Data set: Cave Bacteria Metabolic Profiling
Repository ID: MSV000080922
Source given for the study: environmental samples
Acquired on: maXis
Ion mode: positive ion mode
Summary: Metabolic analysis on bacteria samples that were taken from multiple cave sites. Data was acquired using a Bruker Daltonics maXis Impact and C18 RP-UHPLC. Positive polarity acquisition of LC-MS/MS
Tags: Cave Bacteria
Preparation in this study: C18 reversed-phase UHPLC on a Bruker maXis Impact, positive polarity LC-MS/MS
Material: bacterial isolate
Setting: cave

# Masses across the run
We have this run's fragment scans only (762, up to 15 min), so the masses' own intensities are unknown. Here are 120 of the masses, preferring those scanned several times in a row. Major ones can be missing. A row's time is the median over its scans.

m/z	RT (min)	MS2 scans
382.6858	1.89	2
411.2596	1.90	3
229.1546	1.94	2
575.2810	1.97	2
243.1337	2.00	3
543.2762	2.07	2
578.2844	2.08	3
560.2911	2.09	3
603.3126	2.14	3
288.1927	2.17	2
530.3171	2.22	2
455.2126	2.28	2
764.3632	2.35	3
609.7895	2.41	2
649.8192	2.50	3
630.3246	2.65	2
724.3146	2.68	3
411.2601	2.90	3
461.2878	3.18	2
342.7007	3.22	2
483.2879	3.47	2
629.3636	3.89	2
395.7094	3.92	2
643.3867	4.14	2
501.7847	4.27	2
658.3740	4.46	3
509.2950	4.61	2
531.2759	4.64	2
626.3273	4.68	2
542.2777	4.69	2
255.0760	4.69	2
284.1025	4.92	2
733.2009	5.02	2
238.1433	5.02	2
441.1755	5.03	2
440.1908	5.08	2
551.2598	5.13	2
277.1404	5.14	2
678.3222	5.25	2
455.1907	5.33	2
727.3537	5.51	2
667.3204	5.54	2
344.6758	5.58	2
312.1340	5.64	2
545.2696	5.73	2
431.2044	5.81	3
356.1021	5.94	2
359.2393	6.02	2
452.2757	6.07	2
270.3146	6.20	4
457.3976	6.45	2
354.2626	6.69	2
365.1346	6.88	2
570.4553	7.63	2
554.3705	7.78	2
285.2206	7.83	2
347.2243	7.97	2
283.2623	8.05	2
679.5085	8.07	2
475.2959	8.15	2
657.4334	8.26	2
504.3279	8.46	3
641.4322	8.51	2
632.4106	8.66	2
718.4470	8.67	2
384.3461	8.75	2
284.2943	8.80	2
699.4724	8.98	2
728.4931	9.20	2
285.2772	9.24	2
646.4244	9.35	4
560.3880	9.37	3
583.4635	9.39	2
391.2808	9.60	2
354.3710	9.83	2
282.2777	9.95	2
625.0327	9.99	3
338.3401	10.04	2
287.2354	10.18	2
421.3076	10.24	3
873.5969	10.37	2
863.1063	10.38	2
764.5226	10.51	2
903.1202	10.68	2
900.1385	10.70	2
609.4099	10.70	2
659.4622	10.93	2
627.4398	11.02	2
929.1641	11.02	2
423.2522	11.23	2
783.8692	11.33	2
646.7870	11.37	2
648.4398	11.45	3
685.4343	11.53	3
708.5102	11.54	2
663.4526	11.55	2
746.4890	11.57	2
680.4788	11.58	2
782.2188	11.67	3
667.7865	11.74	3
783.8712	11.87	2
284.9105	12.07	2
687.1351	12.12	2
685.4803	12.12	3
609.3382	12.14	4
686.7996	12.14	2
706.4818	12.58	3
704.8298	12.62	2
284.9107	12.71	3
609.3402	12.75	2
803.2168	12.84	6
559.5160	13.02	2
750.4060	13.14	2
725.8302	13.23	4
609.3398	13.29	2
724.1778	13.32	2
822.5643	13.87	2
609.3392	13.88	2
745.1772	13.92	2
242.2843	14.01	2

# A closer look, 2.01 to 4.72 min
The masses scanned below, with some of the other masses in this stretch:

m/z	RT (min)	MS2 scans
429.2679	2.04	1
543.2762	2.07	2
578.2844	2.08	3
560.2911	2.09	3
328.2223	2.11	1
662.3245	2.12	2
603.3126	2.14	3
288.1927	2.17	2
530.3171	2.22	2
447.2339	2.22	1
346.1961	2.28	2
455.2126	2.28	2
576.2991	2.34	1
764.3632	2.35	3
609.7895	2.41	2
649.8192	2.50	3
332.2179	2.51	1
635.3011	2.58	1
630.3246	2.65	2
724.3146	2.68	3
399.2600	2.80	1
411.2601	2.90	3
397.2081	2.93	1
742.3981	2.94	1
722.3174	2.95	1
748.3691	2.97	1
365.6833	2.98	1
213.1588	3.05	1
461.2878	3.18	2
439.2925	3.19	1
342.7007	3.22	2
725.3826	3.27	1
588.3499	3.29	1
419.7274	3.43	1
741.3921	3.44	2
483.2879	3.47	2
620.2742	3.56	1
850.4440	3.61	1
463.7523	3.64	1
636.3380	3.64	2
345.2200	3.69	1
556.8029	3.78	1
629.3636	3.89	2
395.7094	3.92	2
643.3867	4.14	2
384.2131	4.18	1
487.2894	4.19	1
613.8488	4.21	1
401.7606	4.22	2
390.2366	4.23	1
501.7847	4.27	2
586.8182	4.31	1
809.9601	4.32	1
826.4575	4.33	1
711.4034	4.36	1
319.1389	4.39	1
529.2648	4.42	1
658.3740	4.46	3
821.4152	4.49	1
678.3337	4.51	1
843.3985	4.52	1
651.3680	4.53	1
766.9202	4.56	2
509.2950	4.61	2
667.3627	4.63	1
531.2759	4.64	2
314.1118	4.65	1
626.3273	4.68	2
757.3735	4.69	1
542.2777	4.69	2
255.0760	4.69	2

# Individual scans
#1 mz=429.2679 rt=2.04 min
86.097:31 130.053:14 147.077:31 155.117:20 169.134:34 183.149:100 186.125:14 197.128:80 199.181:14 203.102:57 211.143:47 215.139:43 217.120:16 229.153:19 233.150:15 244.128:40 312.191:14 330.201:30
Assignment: Tentative composition C20H37N4O6+. Estimated probability 0.59.
Peaks: 330.201: C15H28N3O5+ (C5H9NO lost); 312.191: C15H26N3O4+ (C5H11NO2 lost); 244.128: C10H18N3O4+ (C10H19NO2 lost); 233.150: C10H21N2O4+ (C10H16N2O2 lost); 229.153: C11H21N2O3+; 217.120: C9H17N2O4+; 215.139: C10H19N2O3+; 211.143: C11H19N2O2+; 203.102: C8H15N2O4+; 199.181: C11H23N2O+; 197.128: C10H17N2O2+; 186.125: C8H16N3O2+; 183.149: C10H19N2O+; 169.134: C9H17N2O+; 155.117: C8H15N2O+; 147.077: C5H11N2O3+; 86.097: C5H12N+

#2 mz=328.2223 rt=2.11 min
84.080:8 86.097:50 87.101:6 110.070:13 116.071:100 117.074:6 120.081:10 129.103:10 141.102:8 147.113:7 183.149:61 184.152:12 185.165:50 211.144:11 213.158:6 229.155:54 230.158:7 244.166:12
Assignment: Tentatively Diprotin B, CC(C)CC(NC(=O)C1CCCN1C(=O)C(N)C(C)C)C(=O)O or a related isomer (C16H29N3O4, [M+H]+). Estimated probability 0.52.
Peaks: 244.166: C11H22N3O3+ (C5H8O lost); 229.155: C11H21N2O3+ (C5H9NO lost); 213.158: C11H21N2O2+ (C5H9NO2 lost); 211.144: C11H19N2O2+ (C5H11NO2 lost); 185.165: C10H21N2O+ (C6H9NO3 lost); 183.149: C10H19N2O+ (C6H11NO3 lost); 147.113: C6H15N2O2+ (C10H15NO2 lost); 141.102: C7H13N2O+ (C9H17NO3 lost); 129.103: C6H13N2O+ (C10H17NO3 lost); 120.081: C8H10N+; 116.071: C5H10NO2+; 110.070: C5H8N3+; 86.097: C5H12N+; 84.080: C5H10N+
Structure candidates for C16H29N3O4 [M+H]+, most likely first: Diprotin B, CC(C)CC(NC(=O)C1CCCN1C(=O)C(N)C(C)C)C(=O)O, p=26%; CCC(C)C(NC(=O)C1CCCN1C(=O)C(N)C(C)C)C(=O)O, p=14%; not listed, p=60%

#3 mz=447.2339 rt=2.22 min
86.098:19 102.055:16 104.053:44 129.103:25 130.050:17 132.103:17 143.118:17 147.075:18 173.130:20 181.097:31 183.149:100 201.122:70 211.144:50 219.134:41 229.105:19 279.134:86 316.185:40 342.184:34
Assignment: Fragments with one fitting formula: 147.075 C5H11N2O3+, 102.055 C4H8NO2+, 86.098 C5H12N+.

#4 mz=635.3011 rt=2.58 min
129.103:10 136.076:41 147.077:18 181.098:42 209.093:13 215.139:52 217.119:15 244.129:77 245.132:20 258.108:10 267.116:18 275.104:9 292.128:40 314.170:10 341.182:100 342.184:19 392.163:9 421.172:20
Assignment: C29H43N6O10+; most likely C29H42N6O10 as [M+H]+. No structure assigned. This scan alone may not settle the call. Estimated probability 0.88.
Peaks: 244.129: C10H18N3O4+; 215.139: C10H19N2O3+; 209.093: C10H13N2O3+; 181.098: C9H13N2O2+; 147.077: C5H11N2O3+; 136.076: C8H10NO+; 129.103: C6H13N2O+
Structure candidates for C29H42N6O10 [M+H]+, most likely first: CC(C)C(NC(=O)C1CCCN1C(=O)C(CCC(=O)O)NC(=O)C(CCC(N)=O)NC(=O)C(N)Cc1ccc(O)cc1)C(=O)O (in silico), p=19%; not listed, p=81%

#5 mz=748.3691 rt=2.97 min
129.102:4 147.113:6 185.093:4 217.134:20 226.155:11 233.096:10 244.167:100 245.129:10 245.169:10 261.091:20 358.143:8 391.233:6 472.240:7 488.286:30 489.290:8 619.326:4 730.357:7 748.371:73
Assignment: Likely CSCCC(NC(=O)C(N)CCC(=O)O)C(=O)N1CCCC1C(=O)NC(Cc1ccccc1)C(=O)N1CCCC1C(=O)NC(CCCCN)C(=O)O or a close isomer (C35H53N7O9S, [M+H]+). Estimated probability 0.74. Class: Polypeptides.
Peaks: 748.371: precursor; 730.357: C35H52N7O8S+ (H2O lost); 245.129: C14H17N2O2+; 244.167: C11H22N3O3+; 226.155: C11H20N3O2+; 217.134: C13H17N2O+; 185.093: C8H13N2O3+; 147.113: C6H15N2O2+; 129.102: C6H13N2O+

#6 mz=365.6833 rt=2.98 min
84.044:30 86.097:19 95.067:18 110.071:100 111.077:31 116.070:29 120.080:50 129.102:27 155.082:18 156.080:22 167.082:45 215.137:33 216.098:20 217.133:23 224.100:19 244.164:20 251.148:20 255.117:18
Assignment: Fragments with one fitting formula: 116.070 C5H10NO2+, 86.097 C5H12N+.

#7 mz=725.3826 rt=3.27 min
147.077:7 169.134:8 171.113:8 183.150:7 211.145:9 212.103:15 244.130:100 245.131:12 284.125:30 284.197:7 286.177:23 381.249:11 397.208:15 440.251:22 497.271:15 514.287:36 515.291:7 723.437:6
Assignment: C32H53N8O11+; most likely C32H52N8O11 as [M+H]+. No structure assigned. Estimated probability 0.82.
Peaks: 284.197: C14H26N3O3+; 212.103: C9H14N3O3+; 211.145: C11H19N2O2+; 183.150: C10H19N2O+; 171.113: C8H15N2O2+; 169.134: C9H17N2O+; 147.077: C5H11N2O3+

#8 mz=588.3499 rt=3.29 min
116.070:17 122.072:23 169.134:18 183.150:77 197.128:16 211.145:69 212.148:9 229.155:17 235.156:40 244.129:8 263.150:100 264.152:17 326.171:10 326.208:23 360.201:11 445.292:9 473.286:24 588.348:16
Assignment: Tentative composition C29H46N7O6+. This scan alone may not settle the call. Estimated probability 0.56.
Peaks: 588.348: precursor; 229.155: C11H21N2O3+; 211.145: C11H19N2O2+; 197.128: C10H17N2O2+; 183.150: C10H19N2O+; 169.134: C9H17N2O+; 122.072: C6H8N3+; 116.070: C5H10NO2+

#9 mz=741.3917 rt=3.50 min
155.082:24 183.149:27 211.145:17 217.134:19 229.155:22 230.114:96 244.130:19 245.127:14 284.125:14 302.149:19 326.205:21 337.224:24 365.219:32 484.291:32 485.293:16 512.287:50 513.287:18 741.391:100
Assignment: Tentatively CCC(C)C(NC(=O)C1CCCN1C(=O)CNC(=O)C1CCCN1C(=O)C(N)Cc1ccccc1)C(=O)N1CCCC1C(=O)NC(CC(N)=O)C(=O)O or a related isomer (C36H52N8O9, [M+H]+). Estimated probability 0.52.
Peaks: 741.391: precursor; 217.134: C13H17N2O+; 211.145: C11H19N2O2+; 183.149: C10H19N2O+; 155.082: C7H11N2O2+

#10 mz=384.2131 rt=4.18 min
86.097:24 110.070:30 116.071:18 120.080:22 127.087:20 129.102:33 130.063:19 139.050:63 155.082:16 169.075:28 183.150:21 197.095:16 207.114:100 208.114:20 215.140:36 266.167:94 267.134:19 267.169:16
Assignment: Tentative formulas, best first: C18H30N3O6+, score 0.16. Fragments with one fitting formula: 116.071 C5H10NO2+, 86.097 C5H12N+.

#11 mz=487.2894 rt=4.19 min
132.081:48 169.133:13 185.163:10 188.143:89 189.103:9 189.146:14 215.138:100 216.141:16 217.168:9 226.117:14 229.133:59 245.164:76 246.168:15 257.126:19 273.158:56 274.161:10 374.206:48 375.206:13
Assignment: C26H39N4O5+; most likely C26H38N4O5 as [M+H]+. No structure assigned. Estimated probability 0.76.
Peaks: 374.206: C20H28N3O4+ (C6H11NO lost); 229.133: C14H17N2O+; 226.117: C10H16N3O3+; 215.138: C10H19N2O3+; 189.103: C11H13N2O+; 188.143: C13H18N+; 185.163: C10H21N2O+; 169.133: C9H17N2O+; 132.081: C9H10N+

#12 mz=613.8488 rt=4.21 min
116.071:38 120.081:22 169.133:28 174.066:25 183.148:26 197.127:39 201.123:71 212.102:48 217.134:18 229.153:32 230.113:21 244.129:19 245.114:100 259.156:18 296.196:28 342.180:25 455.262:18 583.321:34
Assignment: Fragments with one fitting formula: 116.071 C5H10NO2+.

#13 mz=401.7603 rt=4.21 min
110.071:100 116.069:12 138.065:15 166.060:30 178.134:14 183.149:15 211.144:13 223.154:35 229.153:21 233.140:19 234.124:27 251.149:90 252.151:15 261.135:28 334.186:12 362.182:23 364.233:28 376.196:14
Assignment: Fragments with one fitting formula: 116.069 C5H10NO2+.

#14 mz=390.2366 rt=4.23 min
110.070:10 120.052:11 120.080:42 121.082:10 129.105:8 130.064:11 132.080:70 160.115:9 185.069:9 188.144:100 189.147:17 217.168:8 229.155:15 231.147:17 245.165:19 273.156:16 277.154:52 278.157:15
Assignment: Tentative composition C21H32N3O4+. Estimated probability 0.78.
Peaks: 277.154: C15H21N2O3+ (C6H11NO lost); 245.165: C15H21N2O+ (C6H11NO3 lost); 229.155: C11H21N2O3+ (C10H11NO lost); 188.144: C13H18N+; 132.080: C9H10N+; 130.064: C9H8N+; 120.080: C8H10N+; 110.070: C5H8N3+

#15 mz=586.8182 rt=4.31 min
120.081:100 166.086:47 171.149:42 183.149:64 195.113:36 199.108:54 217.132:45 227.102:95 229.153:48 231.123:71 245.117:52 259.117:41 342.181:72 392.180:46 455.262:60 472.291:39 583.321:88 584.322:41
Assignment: Not annotated.

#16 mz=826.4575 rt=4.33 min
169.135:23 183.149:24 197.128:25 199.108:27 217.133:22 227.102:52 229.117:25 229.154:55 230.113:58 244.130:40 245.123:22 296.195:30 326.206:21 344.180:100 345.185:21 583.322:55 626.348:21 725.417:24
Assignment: Not annotated.

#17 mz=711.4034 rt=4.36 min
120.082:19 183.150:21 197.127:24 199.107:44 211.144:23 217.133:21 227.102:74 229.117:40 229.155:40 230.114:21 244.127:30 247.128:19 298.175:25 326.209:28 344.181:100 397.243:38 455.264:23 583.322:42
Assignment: Unknown.

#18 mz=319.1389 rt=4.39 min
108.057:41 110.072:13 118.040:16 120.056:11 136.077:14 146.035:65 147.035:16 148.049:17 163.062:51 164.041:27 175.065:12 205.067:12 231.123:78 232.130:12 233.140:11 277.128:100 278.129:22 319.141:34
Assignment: Tentative composition C15H19N4O4+. This scan alone may not settle the call. Estimated probability 0.85.
Peaks: 319.141: precursor; 277.128: C13H17N4O3+ (C2H2O lost); 233.140: C12H17N4O+ (C3H2O3 lost); 231.123: C12H15N4O+ (C3H4O3 lost); 163.062: C7H7N4O+ (C8H12O3 lost); 146.035: C7H4N3O+ (C8H15NO3 lost); 136.077: C8H10NO+ (C7H9N3O3 lost); 120.056: C6H6N3+ (C9H13NO4 lost); 118.040: C6H4N3+; 110.072: C5H8N3+

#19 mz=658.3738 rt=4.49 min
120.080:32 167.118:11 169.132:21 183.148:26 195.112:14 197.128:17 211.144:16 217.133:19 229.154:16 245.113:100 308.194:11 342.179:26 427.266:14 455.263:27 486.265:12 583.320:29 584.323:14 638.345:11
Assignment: Not annotated.

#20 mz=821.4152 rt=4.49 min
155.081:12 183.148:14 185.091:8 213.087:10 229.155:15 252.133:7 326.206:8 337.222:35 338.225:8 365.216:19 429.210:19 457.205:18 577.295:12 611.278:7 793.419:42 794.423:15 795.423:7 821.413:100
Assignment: C41H57N8O10+; most likely C41H56N8O10 as [M+H]+. No structure assigned. Estimated probability 0.79.

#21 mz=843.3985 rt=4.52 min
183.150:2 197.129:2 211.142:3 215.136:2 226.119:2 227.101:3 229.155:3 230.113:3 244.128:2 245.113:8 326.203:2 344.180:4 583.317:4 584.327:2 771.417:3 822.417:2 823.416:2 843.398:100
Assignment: Appears at about the same time as scan 20, and the two masses fit one molecule, C41H56N8O10, as [M+H]+ there and [M+Na]+ here. That would make the ion C41H56N8NaO10+.
Peaks: 843.398: precursor; 183.150: C10H19N2O+

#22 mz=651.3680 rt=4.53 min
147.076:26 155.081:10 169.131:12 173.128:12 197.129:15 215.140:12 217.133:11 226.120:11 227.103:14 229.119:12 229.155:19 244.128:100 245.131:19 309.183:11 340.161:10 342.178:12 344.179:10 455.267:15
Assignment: C31H51N6O9+; most likely C31H50N6O9 as [M+H]+. No structure assigned. This scan alone may not settle the call. Estimated probability 0.86.
Peaks: 229.155: C11H21N2O3+; 226.120: C10H16N3O3+; 217.133: C13H17N2O+; 215.140: C10H19N2O3+; 197.129: C10H17N2O2+; 173.128: C8H17N2O2+; 155.081: C7H11N2O2+; 147.076: C5H11N2O3+

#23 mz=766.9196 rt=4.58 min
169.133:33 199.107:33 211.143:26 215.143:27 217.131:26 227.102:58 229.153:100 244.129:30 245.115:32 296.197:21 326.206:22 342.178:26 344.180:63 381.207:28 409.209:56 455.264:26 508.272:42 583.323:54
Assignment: Unknown.

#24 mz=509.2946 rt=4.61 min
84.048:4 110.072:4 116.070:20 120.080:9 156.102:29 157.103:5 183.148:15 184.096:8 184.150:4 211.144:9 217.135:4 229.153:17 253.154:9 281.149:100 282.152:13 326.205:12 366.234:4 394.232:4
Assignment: C25H41N4O7+; most likely C25H40N4O7 as [M+H]+. No structure assigned. Estimated probability 0.90. Class: Polypeptides.
Peaks: 253.154: C13H21N2O3+; 229.153: C11H21N2O3+; 217.135: C13H17N2O+; 211.144: C11H19N2O2+; 184.096: C9H14NO3+; 183.148: C10H19N2O+; 156.102: C8H14NO2+; 120.080: C8H10N+; 116.070: C5H10NO2+

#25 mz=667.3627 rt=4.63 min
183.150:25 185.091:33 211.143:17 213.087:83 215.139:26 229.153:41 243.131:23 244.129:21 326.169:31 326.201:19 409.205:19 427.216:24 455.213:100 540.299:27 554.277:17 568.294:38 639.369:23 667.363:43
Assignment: Tentative composition C34H48N7O7+. The selected precursor is its M+1 isotope peak. Estimated probability 0.77.

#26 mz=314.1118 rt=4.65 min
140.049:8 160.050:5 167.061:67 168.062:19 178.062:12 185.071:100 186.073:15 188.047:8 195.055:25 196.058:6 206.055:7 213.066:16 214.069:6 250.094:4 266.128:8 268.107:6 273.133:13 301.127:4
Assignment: Tentatively CC(O)C(NC(=O)c1cc2c(cn1)[nH]c1ccccc12)C(=O)O (C16H15N3O4, [M+H]+). Estimated probability 0.63.
Peaks: 268.107: C15H14N3O2+ (CH2O2 lost); 213.066: C12H9N2O2+ (C4H7NO2 lost); 206.055: C9H8N3O3+ (C7H8O lost); 195.055: C12H7N2O+ (C4H9NO3 lost); 185.071: C11H9N2O+ (C5H7NO3 lost); 178.062: C8H8N3O2+ (C8H8O2 lost); 167.061: C11H7N2+ (C5H9NO4 lost); 160.050: C8H6N3O+ (C8H10O3 lost); 140.049: C10H6N+ (C6H10N2O4 lost)
Structure candidates for C16H15N3O4 [M+H]+, most likely first: CC(O)C(NC(=O)c1cc2c(cn1)[nH]c1ccccc12)C(=O)O, p=63%; not listed, p=37%

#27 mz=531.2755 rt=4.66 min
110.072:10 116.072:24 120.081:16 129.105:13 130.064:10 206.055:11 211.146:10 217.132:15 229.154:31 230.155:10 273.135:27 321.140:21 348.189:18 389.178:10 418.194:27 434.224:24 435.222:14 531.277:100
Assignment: Appears at about the same time as scan 24, and the two masses fit one molecule, C25H40N4O7, as [M+H]+ there and [M+Na]+ here. That would make the ion C25H40N4NaO7+.
Peaks: 531.277: precursor; 120.081: C8H10N+; 116.072: C5H10NO2+; 110.072: C5H8N3+

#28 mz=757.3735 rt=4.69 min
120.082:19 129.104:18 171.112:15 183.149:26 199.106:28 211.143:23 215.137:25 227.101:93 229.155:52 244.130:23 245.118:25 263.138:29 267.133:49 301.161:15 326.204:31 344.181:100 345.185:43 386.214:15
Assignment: Fragments with one fitting formula: 129.104 C6H13N2O+.

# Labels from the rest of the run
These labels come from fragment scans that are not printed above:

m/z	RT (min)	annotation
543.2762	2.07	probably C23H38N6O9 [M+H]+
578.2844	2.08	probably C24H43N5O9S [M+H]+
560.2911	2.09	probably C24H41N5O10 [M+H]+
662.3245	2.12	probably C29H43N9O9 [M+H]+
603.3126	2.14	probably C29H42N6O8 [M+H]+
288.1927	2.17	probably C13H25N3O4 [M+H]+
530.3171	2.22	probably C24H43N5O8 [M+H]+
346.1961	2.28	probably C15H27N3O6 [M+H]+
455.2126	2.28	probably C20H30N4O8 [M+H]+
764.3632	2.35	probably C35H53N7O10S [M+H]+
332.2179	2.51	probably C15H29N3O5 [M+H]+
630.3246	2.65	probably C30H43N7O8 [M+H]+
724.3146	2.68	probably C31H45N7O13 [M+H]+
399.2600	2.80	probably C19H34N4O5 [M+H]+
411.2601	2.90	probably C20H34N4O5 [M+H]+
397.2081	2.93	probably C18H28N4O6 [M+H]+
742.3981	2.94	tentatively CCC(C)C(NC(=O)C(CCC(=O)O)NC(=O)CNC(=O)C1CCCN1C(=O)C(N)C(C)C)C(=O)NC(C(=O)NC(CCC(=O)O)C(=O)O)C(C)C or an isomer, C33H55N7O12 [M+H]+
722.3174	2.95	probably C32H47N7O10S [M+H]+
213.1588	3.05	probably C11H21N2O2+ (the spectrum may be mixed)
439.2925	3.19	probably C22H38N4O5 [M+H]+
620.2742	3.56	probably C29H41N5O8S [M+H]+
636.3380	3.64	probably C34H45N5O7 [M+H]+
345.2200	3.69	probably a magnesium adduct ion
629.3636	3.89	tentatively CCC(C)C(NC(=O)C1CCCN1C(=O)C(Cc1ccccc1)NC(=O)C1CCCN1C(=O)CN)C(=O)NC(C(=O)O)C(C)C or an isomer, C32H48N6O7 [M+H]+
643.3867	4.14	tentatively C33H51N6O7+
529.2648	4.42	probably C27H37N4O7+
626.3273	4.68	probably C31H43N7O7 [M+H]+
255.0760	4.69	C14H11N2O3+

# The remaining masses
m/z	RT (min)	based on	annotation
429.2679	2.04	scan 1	tentatively C20H37N4O6+
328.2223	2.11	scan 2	tentatively Diprotin B or an isomer, C16H29N3O4 [M+H]+
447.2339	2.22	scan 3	not assigned
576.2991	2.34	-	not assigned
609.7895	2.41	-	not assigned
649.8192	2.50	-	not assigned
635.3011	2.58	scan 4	probably C29H42N6O10 [M+H]+
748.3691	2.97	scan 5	likely CSCCC(NC(=O)C(N)CCC(=O)O)C(=O)N1CCCC1C(=O)NC(Cc1ccccc1)C(=O)N1CCCC1C(=O)NC(CCCCN)C(=O)O or an isomer, C35H53N7O9S [M+H]+
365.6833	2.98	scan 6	not assigned
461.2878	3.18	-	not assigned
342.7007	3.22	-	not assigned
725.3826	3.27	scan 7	probably C32H52N8O11 [M+H]+
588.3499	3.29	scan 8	tentatively C29H46N7O6+
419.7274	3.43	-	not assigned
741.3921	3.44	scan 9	tentatively CCC(C)C(NC(=O)C1CCCN1C(=O)CNC(=O)C1CCCN1C(=O)C(N)Cc1ccccc1)C(=O)N1CCCC1C(=O)NC(CC(N)=O)C(=O)O or an isomer, C36H52N8O9 [M+H]+
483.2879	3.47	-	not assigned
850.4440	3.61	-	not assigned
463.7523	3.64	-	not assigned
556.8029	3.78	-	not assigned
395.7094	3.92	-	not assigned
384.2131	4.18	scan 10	not assigned
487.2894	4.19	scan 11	probably C26H38N4O5 [M+H]+
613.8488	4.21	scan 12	not assigned
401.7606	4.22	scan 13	not assigned
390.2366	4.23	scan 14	tentatively C21H32N3O4+
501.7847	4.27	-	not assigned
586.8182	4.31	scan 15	not assigned
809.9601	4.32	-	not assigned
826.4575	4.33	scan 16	not assigned
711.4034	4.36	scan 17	not assigned
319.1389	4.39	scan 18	tentatively C15H19N4O4+
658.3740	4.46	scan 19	not assigned
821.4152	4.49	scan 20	probably C41H56N8O10 [M+H]+
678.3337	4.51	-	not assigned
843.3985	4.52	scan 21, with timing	probably [M+Na]+ of the molecule that gives 821.4152 (C41H56N8O10)
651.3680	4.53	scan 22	probably C31H50N6O9 [M+H]+
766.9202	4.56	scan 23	not assigned
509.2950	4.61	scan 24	probably C25H40N4O7 [M+H]+
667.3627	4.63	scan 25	perhaps an isotope peak of C34H48N7O7+
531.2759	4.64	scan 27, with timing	probably [M+Na]+ of the molecule that gives 509.2950 (C25H40N4O7)
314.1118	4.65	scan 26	tentatively CC(O)C(NC(=O)c1cc2c(cn1)[nH]c1ccccc12)C(=O)O, C16H15N3O4 [M+H]+
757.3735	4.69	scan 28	not assigned
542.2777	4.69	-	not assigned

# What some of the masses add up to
- At 4.49 min, 2 masses probably come from one molecule, C41H56N8O10: 821.4152 [M+H]+ and 843.3985 [M+Na]+.
- At 4.61 min, 2 masses probably come from one molecule, C25H40N4O7: 509.2950 [M+H]+ and 531.2759 [M+Na]+.